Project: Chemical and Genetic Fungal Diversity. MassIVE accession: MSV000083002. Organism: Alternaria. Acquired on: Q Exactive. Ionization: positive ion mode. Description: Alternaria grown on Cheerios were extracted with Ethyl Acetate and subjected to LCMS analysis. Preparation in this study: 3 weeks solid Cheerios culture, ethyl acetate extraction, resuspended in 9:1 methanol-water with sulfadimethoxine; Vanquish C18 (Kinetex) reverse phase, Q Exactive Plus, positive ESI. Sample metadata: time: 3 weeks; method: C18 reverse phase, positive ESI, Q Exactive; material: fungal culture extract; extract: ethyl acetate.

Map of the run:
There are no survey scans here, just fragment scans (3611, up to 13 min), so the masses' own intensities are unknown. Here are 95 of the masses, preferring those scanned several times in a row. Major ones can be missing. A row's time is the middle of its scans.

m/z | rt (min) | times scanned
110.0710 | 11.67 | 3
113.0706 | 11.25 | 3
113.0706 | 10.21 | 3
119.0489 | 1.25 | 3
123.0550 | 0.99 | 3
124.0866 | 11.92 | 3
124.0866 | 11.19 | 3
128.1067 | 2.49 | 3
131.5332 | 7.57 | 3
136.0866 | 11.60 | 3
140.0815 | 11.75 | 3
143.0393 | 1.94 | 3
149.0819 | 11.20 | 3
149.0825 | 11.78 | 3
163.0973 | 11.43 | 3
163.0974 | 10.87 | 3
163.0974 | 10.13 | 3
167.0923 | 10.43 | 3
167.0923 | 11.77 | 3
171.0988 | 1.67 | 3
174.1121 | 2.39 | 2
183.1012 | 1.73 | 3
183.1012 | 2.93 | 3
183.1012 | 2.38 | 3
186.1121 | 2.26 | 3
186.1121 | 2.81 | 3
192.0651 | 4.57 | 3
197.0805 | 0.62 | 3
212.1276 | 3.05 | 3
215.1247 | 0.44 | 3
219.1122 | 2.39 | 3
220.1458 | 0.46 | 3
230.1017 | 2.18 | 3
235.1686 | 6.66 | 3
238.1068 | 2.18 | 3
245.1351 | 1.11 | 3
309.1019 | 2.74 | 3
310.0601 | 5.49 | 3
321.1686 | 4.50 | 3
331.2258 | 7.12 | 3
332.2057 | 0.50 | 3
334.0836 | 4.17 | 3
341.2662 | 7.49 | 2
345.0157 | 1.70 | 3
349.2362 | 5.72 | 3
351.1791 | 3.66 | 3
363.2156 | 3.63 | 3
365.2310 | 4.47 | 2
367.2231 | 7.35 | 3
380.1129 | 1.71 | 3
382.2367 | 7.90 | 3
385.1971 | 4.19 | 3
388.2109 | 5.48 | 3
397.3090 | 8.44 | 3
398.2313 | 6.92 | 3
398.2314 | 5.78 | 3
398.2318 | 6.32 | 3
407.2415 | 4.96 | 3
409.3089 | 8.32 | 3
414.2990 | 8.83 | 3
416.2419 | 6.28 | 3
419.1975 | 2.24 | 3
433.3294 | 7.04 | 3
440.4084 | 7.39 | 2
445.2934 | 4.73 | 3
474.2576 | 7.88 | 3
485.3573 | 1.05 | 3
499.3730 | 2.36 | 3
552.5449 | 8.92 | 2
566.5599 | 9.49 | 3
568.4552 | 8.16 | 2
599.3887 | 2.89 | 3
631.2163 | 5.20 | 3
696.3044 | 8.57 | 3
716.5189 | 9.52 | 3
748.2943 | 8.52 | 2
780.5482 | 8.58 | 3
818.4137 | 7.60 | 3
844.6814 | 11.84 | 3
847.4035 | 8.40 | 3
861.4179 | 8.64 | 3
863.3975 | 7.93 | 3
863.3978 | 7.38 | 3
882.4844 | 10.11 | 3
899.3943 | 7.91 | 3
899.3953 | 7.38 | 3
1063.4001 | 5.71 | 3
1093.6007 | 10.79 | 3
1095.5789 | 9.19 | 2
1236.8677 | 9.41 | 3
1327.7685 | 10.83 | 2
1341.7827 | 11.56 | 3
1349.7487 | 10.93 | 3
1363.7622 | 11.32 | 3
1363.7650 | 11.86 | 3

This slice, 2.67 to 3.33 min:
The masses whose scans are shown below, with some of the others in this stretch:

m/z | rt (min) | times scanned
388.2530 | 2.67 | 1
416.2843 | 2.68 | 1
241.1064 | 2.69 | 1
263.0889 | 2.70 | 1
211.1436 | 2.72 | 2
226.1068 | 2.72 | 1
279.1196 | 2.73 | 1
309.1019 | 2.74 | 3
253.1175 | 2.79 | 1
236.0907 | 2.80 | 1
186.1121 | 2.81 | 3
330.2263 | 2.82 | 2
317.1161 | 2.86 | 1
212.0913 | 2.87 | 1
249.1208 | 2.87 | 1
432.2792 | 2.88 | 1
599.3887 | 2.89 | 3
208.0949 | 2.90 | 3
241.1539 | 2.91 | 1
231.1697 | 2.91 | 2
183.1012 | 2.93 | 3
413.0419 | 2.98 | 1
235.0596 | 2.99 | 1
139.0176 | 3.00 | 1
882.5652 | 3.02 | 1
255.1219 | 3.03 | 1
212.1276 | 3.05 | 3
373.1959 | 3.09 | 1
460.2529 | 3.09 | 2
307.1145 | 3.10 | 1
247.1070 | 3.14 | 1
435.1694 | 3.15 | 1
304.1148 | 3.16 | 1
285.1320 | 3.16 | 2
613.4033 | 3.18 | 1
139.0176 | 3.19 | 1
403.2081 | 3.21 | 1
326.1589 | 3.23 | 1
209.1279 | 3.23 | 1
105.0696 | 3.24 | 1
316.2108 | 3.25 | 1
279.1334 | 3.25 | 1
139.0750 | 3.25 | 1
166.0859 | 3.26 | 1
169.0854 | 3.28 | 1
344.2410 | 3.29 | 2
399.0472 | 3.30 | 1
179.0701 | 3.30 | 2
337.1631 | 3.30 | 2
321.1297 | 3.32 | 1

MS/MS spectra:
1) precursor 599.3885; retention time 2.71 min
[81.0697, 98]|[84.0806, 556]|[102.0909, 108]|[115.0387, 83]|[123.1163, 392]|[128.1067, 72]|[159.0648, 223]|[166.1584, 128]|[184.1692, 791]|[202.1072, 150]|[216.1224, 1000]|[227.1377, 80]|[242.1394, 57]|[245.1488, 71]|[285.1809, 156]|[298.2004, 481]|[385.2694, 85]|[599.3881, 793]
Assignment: Best ion formula, uncertain: C31H55N2O9+. (p = 0.67).
Assigned peaks: 599.3881 = C31H55N2O9+ precursor; 385.2694 = C20H37N2O5+; 298.2004 = C16H28NO4+; 285.1809 = C14H25N2O4+; 245.1488 = C11H21N2O4+; 227.1377 = C11H19N2O3+; 216.1224 = C10H18NO4+; 202.1072 = C9H16NO4+; 184.1692 = C11H22NO+; 166.1584 = C11H20N+; 159.0648 = C7H11O4+; 128.1067 = C7H14NO+; 123.1163 = C9H15+; 115.0387 = C5H7O3+; 102.0909 = C5H12NO+; 84.0806 = C5H10N+; 81.0697 = C6H9+

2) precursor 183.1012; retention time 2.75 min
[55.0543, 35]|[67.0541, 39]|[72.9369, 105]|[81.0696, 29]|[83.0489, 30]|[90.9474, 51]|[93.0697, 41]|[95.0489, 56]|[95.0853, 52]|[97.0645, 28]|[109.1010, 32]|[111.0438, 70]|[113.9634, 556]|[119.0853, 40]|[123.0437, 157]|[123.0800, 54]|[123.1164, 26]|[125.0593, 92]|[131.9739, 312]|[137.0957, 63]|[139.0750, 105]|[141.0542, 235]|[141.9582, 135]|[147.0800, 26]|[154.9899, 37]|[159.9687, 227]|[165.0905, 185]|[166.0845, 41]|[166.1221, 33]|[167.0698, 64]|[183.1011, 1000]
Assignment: Ion C10H15O3+, likely [M+H]+ of C10H14O3; structure open.

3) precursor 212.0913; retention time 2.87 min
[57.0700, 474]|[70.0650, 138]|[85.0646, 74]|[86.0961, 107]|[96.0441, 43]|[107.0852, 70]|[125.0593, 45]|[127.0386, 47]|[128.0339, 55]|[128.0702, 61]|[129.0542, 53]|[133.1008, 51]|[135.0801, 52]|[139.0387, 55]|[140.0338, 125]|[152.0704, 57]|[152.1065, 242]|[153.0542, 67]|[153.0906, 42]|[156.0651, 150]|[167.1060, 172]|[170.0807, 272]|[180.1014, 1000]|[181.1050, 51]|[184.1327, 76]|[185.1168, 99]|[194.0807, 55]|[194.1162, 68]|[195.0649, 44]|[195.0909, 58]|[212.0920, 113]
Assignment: Ion formula C10H14NO4+; adduct and structure open. This scan alone may not settle the call. (p = 0.98).
Assigned peaks: 212.0920 = C10H14NO4+ precursor; 195.0649 = C10H11O4+ loss of NH3; 194.0807 = C10H12NO3+ loss of H2O; 170.0807 = C8H12NO3+ loss of C2H2O; 156.0651 = C7H10NO3+ loss of C3H4O; 153.0906 = C9H13O2+ loss of CHNO2; 153.0542 = C8H9O3+ loss of C2H5NO; 152.0704 = C8H10NO2+ loss of C2H4O2; 140.0338 = C6H6NO3+ loss of C4H8O; 139.0387 = C7H7O3+ loss of C3H7NO; 135.0801 = C9H11O+ loss of CH3NO3; 129.0542 = C6H9O3+ loss of C4H5NO; 128.0702 = C6H10NO2+ loss of C4H4O2; 128.0339 = C5H6NO3+ loss of C5H8O; 127.0386 = C6H7O3+ loss of C4H7NO; 125.0593 = C7H9O2+ loss of C3H5NO2; 107.0852 = C8H11+ loss of C2H3NO4; 96.0441 = C5H6NO+ loss of C5H8O3; 85.0646 = C5H9O+ loss of C5H5NO3; 70.0650 = C4H8N+ loss of C6H6O4; 57.0700 = C4H9+ loss of C6H5NO4

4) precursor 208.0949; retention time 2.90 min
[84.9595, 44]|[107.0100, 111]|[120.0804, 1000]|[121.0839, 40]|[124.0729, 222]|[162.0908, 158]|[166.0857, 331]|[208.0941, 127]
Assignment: Mass differences fit C2H2O to 166.0857, CH2O2 to 162.0908. Small ions: 120.0804 C8H10N+.

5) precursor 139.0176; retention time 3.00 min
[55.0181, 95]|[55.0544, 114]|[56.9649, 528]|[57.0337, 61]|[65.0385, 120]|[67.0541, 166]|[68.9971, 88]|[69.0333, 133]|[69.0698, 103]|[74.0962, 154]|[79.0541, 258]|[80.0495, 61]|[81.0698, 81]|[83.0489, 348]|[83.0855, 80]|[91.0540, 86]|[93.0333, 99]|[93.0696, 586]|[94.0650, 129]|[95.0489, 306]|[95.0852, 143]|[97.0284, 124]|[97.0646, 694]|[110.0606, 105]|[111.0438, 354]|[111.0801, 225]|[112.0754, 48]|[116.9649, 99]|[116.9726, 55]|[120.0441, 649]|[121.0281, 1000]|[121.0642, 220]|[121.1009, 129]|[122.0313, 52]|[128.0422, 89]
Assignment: Small ions: 65.0385 C5H5+, 57.0337 C3H5O+, 55.0544 C4H7+.

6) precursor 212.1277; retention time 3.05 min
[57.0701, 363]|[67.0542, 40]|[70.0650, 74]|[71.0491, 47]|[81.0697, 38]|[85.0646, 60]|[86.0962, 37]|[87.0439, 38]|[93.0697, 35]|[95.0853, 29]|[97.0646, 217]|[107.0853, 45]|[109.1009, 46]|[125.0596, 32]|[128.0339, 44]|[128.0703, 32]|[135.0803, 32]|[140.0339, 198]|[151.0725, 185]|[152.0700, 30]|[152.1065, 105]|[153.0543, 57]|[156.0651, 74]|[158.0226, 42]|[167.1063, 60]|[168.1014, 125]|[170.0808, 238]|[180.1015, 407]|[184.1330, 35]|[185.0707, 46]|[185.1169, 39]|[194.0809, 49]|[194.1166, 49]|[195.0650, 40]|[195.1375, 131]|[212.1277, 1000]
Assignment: Ion C11H18NO3+, likely [M+H]+ of C11H17NO3; structure open. (p = 0.78).
Assigned peaks: 212.1277 = C11H18NO3+ precursor; 194.1166 = C11H16NO2+ loss of H2O; 185.1169 = C10H17O3+ loss of HCN; 184.1330 = C10H18NO2+ loss of CO; 180.1015 = C10H14NO2+ loss of CH4O; 170.0808 = C8H12NO3+ loss of C3H6; 168.1014 = C9H14NO2+ loss of C2H4O; 167.1063 = C10H15O2+ loss of CH3NO; 156.0651 = C7H10NO3+ loss of C4H8; 153.0543 = C8H9O3+ loss of C3H9N; 152.1065 = C9H14NO+ loss of C2H4O2; 152.0700 = C8H10NO2+ loss of C3H8O; 140.0339 = C6H6NO3+ loss of C5H12; 135.0803 = C9H11O+ loss of C2H7NO2; 128.0703 = C6H10NO2+ loss of C5H8O; 128.0339 = C5H6NO3+ loss of C6H12; 125.0596 = C7H9O2+ loss of C4H9NO; 109.1009 = C8H13+ loss of C3H5NO3; 107.0853 = C8H11+ loss of C3H7NO3; 97.0646 = C6H9O+ loss of C5H9NO2; 95.0853 = C7H11+ loss of C4H7NO3; 93.0697 = C7H9+ loss of C4H9NO3; 87.0439 = C4H7O2+ loss of C7H11NO; 86.0962 = C5H12N+ loss of C6H6O3; 85.0646 = C5H9O+ loss of C6H9NO2; 81.0697 = C6H9+ loss of C5H9NO3; 71.0491 = C4H7O+ loss of C7H11NO2; 70.0650 = C4H8N+ loss of C7H10O3; 67.0542 = C5H7+ loss of C6H11NO3; 57.0701 = C4H9+ loss of C7H9NO3

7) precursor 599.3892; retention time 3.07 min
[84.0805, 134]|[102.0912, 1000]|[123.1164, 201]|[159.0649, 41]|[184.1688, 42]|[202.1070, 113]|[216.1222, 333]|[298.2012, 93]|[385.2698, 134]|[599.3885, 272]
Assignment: Formula candidates: C31H55N2O9+ 0.37. Small ions: 123.1164 C9H15+, 102.0912 C5H12NO+, 84.0805 C5H10N+.

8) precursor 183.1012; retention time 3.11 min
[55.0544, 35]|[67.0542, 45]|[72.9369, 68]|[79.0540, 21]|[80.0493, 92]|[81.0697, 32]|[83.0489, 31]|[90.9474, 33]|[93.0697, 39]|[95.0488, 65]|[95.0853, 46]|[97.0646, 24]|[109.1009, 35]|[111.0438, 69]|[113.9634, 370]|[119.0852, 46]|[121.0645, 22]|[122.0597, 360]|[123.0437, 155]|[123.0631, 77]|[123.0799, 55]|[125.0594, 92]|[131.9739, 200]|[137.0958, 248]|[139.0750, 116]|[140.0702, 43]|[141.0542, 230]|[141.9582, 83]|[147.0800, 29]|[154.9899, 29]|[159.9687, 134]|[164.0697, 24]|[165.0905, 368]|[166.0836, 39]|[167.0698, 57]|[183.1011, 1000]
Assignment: Ion formula C10H15O3+; adduct and structure open. (p = 0.99).
Assigned peaks: 183.1011 = C10H15O3+ precursor; 167.0698 = C9H11O3+ loss of CH4; 165.0905 = C10H13O2+ loss of H2O; 147.0800 = C10H11O+ loss of 2 H2O; 141.0542 = C7H9O3+ loss of C3H6; 139.0750 = C8H11O2+ loss of C2H4O; 137.0958 = C9H13O+ loss of CH2O2; 125.0594 = C7H9O2+ loss of C3H6O; 123.0799 = C8H11O+ loss of C2H4O2; 123.0437 = C7H7O2+ loss of C3H8O; 121.0645 = C8H9O+ loss of C2H6O2; 119.0852 = C9H11+ loss of CH2O2 + H2O; 111.0438 = C6H7O2+ loss of C4H8O; 109.1009 = C8H13+ loss of C2H2O3; 97.0646 = C6H9O+ loss of C4H6O2; 95.0853 = C7H11+ loss of C3H4O3; 95.0488 = C6H7O+ loss of C4H8O2; 93.0697 = C7H9+ loss of C3H6O3; 83.0489 = C5H7O+ loss of C5H8O2; 81.0697 = C6H9+ loss of C4H6O3; 79.0540 = C6H7+ loss of C4H8O3; 67.0542 = C5H7+ loss of C5H8O3; 55.0544 = C4H7+ loss of C6H8O3
Candidates for C10H14O3 [M+H]+, with the chance of each: Ramulosin, CC1CC2CCCC(O)=C2C(=O)O1, p=0.14; 3-hydroxy-4-prop-2-enyl-2-propyl-2H-furan-5-one, C=CCC1=C(O)C(CCC)OC1=O, p=0.09; 2-oxo-1-propylbicyclo[3.1.0]hexane-6-carboxylic acid, CCCC12C(=O)CCC1C2C(=O)O, p=0.04; not listed, p=0.73

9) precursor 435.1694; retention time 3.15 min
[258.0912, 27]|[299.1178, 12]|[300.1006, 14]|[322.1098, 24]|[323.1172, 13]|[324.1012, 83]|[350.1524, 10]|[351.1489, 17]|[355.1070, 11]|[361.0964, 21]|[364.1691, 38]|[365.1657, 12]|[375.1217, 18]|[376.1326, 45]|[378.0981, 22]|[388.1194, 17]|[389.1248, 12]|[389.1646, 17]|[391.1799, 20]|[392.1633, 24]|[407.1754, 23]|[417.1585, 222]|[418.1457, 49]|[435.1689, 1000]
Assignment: Ion C28H23N2O3+, likely [M+H]+ of C28H22N2O3; structure open. (p = 0.76).
Assigned peaks: 435.1689 = C28H23N2O3+ precursor; 417.1585 = C28H21N2O2+ loss of H2O; 407.1754 = C27H23N2O2+ loss of CO; 392.1633 = C27H22NO2+ loss of HNCO; 391.1799 = C27H23N2O+ loss of CO2; 389.1646 = C27H21N2O+ loss of CH2O2; 376.1326 = C26H18NO2+ loss of C2H5NO; 364.1691 = C26H22NO+ loss of C2HNO2; 361.0964 = C24H13N2O2+ loss of C4H10O; 355.1070 = C22H15N2O3+ loss of C6H8; 351.1489 = C24H19N2O+ loss of C4H4O2; 350.1524 = C25H20NO+ loss of C3H3NO2; 324.1012 = C22H14NO2+ loss of C6H9NO; 323.1172 = C22H15N2O+ loss of C6H8O2; 322.1098 = C22H14N2O+•; 300.1006 = C20H14NO2+ loss of C8H9NO; 299.1178 = C20H15N2O+ loss of C8H8O2; 258.0912 = C18H12NO+ loss of C10H11NO2

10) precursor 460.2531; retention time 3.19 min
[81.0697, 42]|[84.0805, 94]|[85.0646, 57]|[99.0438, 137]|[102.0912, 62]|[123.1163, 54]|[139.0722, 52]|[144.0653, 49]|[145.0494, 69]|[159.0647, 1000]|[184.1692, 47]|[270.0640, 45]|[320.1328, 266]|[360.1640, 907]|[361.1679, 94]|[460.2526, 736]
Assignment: Ion C22H38NO9+, likely [M+H]+ of C22H37NO9; structure open. (p = 0.79).
Assigned peaks: 460.2526 = C22H38NO9+ precursor; 360.1640 = C16H26NO8+ loss of C6H12O; 320.1328 = C13H22NO8+ loss of C9H16O; 184.1692 = C11H22NO+; 159.0647 = C7H11O4+; 145.0494 = C6H9O4+; 144.0653 = C6H10NO3+; 123.1163 = C9H15+; 102.0912 = C5H12NO+; 99.0438 = C5H7O2+; 85.0646 = C5H9O+; 84.0805 = C5H10N+; 81.0697 = C6H9+
Candidates for C22H37NO9 [M+H]+, with the chance of each: COC(=O)CCC(=O)OCCOC(=O)CCC(=O)OCCN1C(C)(C)CC(O)CC1(C)C (in silico), p=0.18; not listed, p=0.82

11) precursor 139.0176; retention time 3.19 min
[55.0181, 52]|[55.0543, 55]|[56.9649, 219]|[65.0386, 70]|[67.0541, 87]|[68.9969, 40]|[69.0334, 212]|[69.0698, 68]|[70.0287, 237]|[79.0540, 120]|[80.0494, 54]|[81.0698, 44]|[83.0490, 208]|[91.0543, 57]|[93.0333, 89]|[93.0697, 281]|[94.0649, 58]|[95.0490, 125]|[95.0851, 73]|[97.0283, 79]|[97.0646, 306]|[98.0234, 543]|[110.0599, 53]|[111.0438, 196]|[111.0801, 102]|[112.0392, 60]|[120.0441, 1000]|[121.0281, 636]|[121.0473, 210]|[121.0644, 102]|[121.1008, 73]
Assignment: Small ions: 65.0386 C5H5+, 55.0543 C4H7+.

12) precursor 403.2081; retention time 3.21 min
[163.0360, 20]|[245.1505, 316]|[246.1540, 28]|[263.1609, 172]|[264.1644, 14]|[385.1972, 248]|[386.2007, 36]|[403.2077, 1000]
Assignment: Ion C21H32NaO6+, likely [M+Na]+ of C21H32O6; structure open. (p = 0.74).
Assigned peaks: 403.2077 = C21H32NaO6+ precursor; 385.1972 = C21H30NaO5+ loss of H2O; 263.1609 = C14H24NaO3+ loss of C7H8O3; 245.1505 = C14H22NaO2+ loss of C7H10O4; 163.0360 = C7H8NaO3+

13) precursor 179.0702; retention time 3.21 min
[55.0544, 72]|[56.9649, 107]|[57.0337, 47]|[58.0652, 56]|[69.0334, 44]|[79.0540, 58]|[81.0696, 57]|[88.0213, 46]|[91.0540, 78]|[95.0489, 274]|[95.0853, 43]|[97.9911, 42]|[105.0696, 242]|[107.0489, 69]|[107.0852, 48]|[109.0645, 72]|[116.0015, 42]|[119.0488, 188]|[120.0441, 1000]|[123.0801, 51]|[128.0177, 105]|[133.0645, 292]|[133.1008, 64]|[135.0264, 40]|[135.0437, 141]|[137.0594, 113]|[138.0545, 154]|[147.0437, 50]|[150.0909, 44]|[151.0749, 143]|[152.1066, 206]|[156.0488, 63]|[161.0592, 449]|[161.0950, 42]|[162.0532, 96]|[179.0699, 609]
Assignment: Ion C10H11O3+, likely [M+H]+ of C10H10O3; structure open. (p = 0.85).
Assigned peaks: 179.0699 = C10H11O3+ precursor; 161.0592 = C10H9O2+ loss of H2O; 151.0749 = C9H11O2+ loss of CO; 147.0437 = C9H7O2+ loss of CH4O; 137.0594 = C8H9O2+ loss of C2H2O; 135.0437 = C8H7O2+ loss of C2H4O; 133.0645 = C9H9O+ loss of CH2O2; 123.0801 = C8H11O+ loss of C2O2; 119.0488 = C8H7O+ loss of C2H4O2; 109.0645 = C7H9O+ loss of C3H2O2; 107.0852 = C8H11+ loss of C2O3; 107.0489 = C7H7O+ loss of C3H4O2; 105.0696 = C8H9+ loss of C2H2O3; 95.0853 = C7H11+ loss of C3O3; 95.0489 = C6H7O+ loss of C4H4O2; 91.0540 = C7H7+ loss of C3H4O3; 81.0696 = C6H9+ loss of C4H2O3; 79.0540 = C6H7+ loss of C4H4O3; 69.0334 = C4H5O+ loss of C6H6O2; 57.0337 = C3H5O+ loss of C7H6O2; 55.0544 = C4H7+ loss of C6H4O3

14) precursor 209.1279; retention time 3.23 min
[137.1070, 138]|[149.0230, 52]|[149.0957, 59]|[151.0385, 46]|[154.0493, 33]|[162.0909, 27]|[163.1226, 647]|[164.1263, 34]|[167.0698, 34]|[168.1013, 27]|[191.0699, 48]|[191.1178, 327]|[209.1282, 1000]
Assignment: Ion formula C11H17N2O2+; adduct and structure open. (p = 0.98).
Assigned peaks: 209.1282 = C11H17N2O2+ precursor; 191.1178 = C11H15N2O+ loss of H2O; 168.1013 = C9H14NO2+ loss of C2H3N; 163.1226 = C10H15N2+ loss of CH2O2; 162.0909 = C10H12NO+ loss of CH5NO; 149.0957 = C10H13O+ loss of CH4N2O; 137.1070 = C8H13N2+ loss of C3H4O2

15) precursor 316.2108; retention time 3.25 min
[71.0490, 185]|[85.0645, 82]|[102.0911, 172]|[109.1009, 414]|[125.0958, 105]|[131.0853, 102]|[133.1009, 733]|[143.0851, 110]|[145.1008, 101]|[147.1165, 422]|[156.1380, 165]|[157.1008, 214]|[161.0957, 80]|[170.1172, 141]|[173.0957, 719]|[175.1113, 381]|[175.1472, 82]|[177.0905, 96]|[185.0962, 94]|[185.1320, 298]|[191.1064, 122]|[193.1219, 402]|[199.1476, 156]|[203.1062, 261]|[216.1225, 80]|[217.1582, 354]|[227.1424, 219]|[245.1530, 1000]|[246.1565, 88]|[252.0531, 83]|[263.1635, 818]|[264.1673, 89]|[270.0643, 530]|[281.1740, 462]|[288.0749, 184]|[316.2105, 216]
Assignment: Ion C16H30NO5+, likely [M+NH4]+ of C16H26O5; structure open. (p = 0.98).
Assigned peaks: 316.2105 = C16H30NO5+ precursor; 281.1740 = C16H25O4+ loss of H2O + NH3; 263.1635 = C16H23O3+ loss of 2 H2O + NH3; 245.1530 = C16H21O2+; 227.1424 = C16H19O+; 217.1582 = C15H21O+; 216.1225 = C10H18NO4+ loss of C6H12O; 203.1062 = C13H15O2+; 199.1476 = C15H19+; 185.1320 = C14H17+; 185.0962 = C13H13O+; 175.1472 = C13H19+; 173.0957 = C12H13O+; 170.1172 = C9H16NO2+ loss of C7H14O3; 161.0957 = C11H13O+; 157.1008 = C12H13+; 156.1380 = C9H18NO+ loss of C7H12O4; 147.1165 = C11H15+; 145.1008 = C11H13+; 143.0851 = C11H11+; 133.1009 = C10H13+; 131.0853 = C10H11+; 125.0958 = C8H13O+ loss of C8H17NO4; 109.1009 = C8H13+; 85.0645 = C5H9O+; 71.0490 = C4H7O+

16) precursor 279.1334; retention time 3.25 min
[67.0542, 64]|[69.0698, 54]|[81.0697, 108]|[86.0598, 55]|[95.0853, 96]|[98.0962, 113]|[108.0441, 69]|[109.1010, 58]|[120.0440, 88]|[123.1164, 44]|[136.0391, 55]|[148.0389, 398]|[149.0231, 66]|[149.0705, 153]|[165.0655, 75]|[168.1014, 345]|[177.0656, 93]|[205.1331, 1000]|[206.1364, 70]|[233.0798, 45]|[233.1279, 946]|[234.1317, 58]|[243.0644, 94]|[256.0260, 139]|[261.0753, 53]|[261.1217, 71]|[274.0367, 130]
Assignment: Best ion formula, uncertain: C14H19N2O4+. (p = 0.69).
Assigned peaks: 261.1217 = C14H17N2O3+ loss of H2O; 233.1279 = C13H17N2O2+ loss of CH2O2; 233.0798 = C13H13O4+ loss of CH6N2; 205.1331 = C12H17N2O+ loss of C2H2O3; 177.0656 = C9H9N2O2+ loss of C5H10O2; 168.1014 = C9H14NO2+ loss of C5H5NO2; 165.0655 = C8H9N2O2+ loss of C6H10O2; 149.0705 = C8H9N2O+ loss of C6H10O3; 149.0231 = C8H5O3+ loss of C6H14N2O; 148.0389 = C8H6NO2+ loss of C6H13NO2; 136.0391 = C7H6NO2+ loss of C7H13NO2; 123.1164 = C9H15+ loss of C5H4N2O4; 120.0440 = C7H6NO+ loss of C7H13NO3; 109.1010 = C8H13+ loss of C6H6N2O4; 108.0441 = C6H6NO+ loss of C8H13NO3; 98.0962 = C6H12N+ loss of C8H7NO4; 95.0853 = C7H11+ loss of C7H8N2O4; 86.0598 = C4H8NO+ loss of C10H11NO3; 81.0697 = C6H9+ loss of C8H10N2O4; 69.0698 = C5H9+; 67.0542 = C5H7+

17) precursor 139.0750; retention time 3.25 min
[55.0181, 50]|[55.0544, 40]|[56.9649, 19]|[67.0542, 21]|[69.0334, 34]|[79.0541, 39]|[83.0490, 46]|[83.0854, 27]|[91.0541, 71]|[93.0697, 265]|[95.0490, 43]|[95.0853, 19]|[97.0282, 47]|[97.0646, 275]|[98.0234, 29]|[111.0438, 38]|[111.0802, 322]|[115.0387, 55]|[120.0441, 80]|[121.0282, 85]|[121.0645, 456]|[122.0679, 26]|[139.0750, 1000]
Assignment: Ion formula C8H11O2+; adduct and structure open. (p = 1.00).
Assigned peaks: 139.0750 = C8H11O2+ precursor; 121.0645 = C8H9O+ loss of H2O; 111.0802 = C7H11O+ loss of CO; 111.0438 = C6H7O2+ loss of C2H4; 97.0646 = C6H9O+ loss of C2H2O; 97.0282 = C5H5O2+ loss of C3H6; 95.0853 = C7H11+ loss of CO2; 95.0490 = C6H7O+ loss of C2H4O; 93.0697 = C7H9+ loss of CH2O2; 91.0541 = C7H7+ loss of CH4O2; 83.0854 = C6H11+ loss of C2O2; 83.0490 = C5H7O+ loss of C3H4O; 79.0541 = C6H7+ loss of C2H4O2; 69.0334 = C4H5O+ loss of C4H6O; 67.0542 = C5H7+ loss of C3H4O2; 55.0544 = C4H7+ loss of C4H4O2; 55.0181 = C3H3O+ loss of C5H8O

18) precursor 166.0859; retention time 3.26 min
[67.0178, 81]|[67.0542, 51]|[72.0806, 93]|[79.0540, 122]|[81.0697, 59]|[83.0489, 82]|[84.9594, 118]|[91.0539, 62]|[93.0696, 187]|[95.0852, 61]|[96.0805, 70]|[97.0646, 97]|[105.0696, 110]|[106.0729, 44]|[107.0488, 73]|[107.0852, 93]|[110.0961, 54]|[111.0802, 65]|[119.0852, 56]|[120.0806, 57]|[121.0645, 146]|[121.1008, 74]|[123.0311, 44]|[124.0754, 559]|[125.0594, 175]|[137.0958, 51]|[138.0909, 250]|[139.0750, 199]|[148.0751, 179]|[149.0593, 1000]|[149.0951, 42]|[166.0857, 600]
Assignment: Ion formula C9H12NO2+; adduct and structure open. (p = 0.98).
Assigned peaks: 166.0857 = C9H12NO2+ precursor; 149.0593 = C9H9O2+ loss of NH3; 148.0751 = C9H10NO+ loss of H2O; 139.0750 = C8H11O2+ loss of HCN; 138.0909 = C8H12NO+ loss of CO; 125.0594 = C7H9O2+ loss of C2H3N; 124.0754 = C7H10NO+ loss of C2H2O; 121.0645 = C8H9O+ loss of CH3NO; 120.0806 = C8H10N+ loss of CH2O2; 111.0802 = C7H11O+ loss of C2HNO; 110.0961 = C7H12N+ loss of C2O2; 107.0852 = C8H11+ loss of CHNO2; 107.0488 = C7H7O+ loss of C2H5NO; 105.0696 = C8H9+ loss of CH3NO2; 97.0646 = C6H9O+ loss of C3H3NO; 96.0805 = C6H10N+ loss of C3H2O2; 95.0852 = C7H11+ loss of C2HNO2; 93.0696 = C7H9+ loss of C2H3NO2; 91.0539 = C7H7+ loss of C2H5NO2; 83.0489 = C5H7O+ loss of C4H5NO; 81.0697 = C6H9+ loss of C3H3NO2; 79.0540 = C6H7+ loss of C3H5NO2; 67.0542 = C5H7+ loss of C4H5NO2; 67.0178 = C4H3O+ loss of C5H9NO

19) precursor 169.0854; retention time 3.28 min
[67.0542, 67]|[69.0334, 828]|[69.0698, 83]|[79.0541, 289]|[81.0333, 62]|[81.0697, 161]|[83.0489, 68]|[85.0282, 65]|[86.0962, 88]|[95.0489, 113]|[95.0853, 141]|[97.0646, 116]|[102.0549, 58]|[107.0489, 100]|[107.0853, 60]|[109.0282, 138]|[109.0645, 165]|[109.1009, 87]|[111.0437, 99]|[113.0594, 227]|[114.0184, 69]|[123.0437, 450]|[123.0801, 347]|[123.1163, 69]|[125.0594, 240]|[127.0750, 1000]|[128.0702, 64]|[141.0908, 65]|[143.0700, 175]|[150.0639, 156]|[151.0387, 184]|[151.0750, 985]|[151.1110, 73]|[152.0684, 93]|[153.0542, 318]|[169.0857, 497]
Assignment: Ion C9H13O3+, likely [M+H]+ of C9H12O3; structure open. (p = 0.94).
Assigned peaks: 169.0857 = C9H13O3+ precursor; 153.0542 = C8H9O3+ loss of CH4; 151.0750 = C9H11O2+ loss of H2O; 143.0700 = C7H11O3+ loss of C2H2; 141.0908 = C8H13O2+ loss of CO; 127.0750 = C7H11O2+ loss of C2H2O; 125.0594 = C7H9O2+ loss of C2H4O; 123.0801 = C8H11O+ loss of CH2O2; 123.0437 = C7H7O2+ loss of C2H6O; 113.0594 = C6H9O2+ loss of C3H4O; 111.0437 = C6H7O2+ loss of C3H6O; 109.0645 = C7H9O+ loss of C2H4O2; 109.0282 = C6H5O2+ loss of C3H8O; 107.0853 = C8H11+ loss of CH2O3; 107.0489 = C7H7O+ loss of C2H6O2; 97.0646 = C6H9O+ loss of C3H4O2; 95.0853 = C7H11+ loss of C2H2O3; 95.0489 = C6H7O+ loss of C3H6O2; 85.0282 = C4H5O2+ loss of C5H8O; 83.0489 = C5H7O+ loss of C4H6O2; 81.0697 = C6H9+ loss of C3H4O3; 81.0333 = C5H5O+ loss of C4H8O2; 79.0541 = C6H7+ loss of C3H6O3; 69.0698 = C5H9+ loss of C4H4O3; 69.0334 = C4H5O+ loss of C5H8O2; 67.0542 = C5H7+ loss of C4H6O3

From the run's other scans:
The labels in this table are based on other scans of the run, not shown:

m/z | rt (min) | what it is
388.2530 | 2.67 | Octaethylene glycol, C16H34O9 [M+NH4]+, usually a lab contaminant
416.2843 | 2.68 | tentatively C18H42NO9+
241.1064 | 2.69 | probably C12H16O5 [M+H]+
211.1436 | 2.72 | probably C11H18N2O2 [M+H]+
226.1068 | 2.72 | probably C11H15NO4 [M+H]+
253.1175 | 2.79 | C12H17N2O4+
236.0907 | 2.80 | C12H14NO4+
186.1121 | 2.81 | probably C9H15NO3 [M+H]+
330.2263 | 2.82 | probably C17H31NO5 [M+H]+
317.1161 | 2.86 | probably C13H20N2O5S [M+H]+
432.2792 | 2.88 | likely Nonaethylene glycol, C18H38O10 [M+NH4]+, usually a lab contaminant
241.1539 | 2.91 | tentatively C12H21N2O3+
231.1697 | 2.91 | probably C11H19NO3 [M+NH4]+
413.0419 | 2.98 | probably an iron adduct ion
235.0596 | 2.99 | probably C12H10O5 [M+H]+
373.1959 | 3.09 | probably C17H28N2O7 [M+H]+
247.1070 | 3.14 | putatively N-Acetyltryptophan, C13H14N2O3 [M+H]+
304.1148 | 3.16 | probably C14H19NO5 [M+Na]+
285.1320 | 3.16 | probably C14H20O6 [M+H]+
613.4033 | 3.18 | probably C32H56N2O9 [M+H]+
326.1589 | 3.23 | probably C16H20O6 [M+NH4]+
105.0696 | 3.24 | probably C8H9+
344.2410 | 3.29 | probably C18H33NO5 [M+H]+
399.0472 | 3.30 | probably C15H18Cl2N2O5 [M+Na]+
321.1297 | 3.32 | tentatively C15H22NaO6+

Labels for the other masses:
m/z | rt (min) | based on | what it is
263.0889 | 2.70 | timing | probably [M+Na]+ of the molecule that gives 241.1064 (C12H16O5)
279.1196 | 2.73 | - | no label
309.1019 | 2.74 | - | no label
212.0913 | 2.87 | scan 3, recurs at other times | probably C10H14NO4+ (perhaps background, or a peak's tail)
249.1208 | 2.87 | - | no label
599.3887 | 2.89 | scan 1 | tentatively C31H55N2O9+
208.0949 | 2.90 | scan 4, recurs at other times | no label (perhaps background, or a peak's tail)
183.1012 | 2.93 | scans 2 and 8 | probably C10H14O3 [M+H]+
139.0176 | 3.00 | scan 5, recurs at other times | no label (perhaps background, or a peak's tail)
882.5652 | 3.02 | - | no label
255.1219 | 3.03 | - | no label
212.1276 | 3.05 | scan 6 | probably C11H17NO3 [M+H]+
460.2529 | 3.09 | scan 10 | probably C22H37NO9 [M+H]+
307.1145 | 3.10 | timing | probably [M+Na]+ of the molecule that gives 285.1320 (C14H20O6)
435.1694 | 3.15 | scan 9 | probably C28H22N2O3 [M+H]+
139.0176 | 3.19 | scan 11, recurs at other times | no label (perhaps background, or a peak's tail)
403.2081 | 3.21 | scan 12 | probably C21H32O6 [M+Na]+
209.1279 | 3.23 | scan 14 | C11H17N2O2+
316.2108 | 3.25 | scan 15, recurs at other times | probably C16H26O5 [M+NH4]+ (perhaps background, or a peak's tail)
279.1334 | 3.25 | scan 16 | tentatively C14H19N2O4+
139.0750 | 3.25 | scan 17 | C8H11O2+
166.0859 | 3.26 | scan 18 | C9H12NO2+
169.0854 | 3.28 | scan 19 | probably C9H12O3 [M+H]+
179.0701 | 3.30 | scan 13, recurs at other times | probably C10H10O3 [M+H]+ (perhaps background, or a peak's tail)
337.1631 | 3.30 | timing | probably [2M+H]+ of the molecule that gives 169.0854 (C9H12O3)

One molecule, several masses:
- At 2.69 min, 2 masses probably come from one molecule, C12H16O5: 241.1064 [M+H]+ and 263.0889 [M+Na]+.
- At 3.16 min, 2 masses probably come from one molecule, C14H20O6: 285.1320 [M+H]+ and 307.1145 [M+Na]+.
- At 3.28 min, 2 masses probably come from one molecule, C9H12O3: 169.0854 [M+H]+ and 337.1631 [2M+H]+.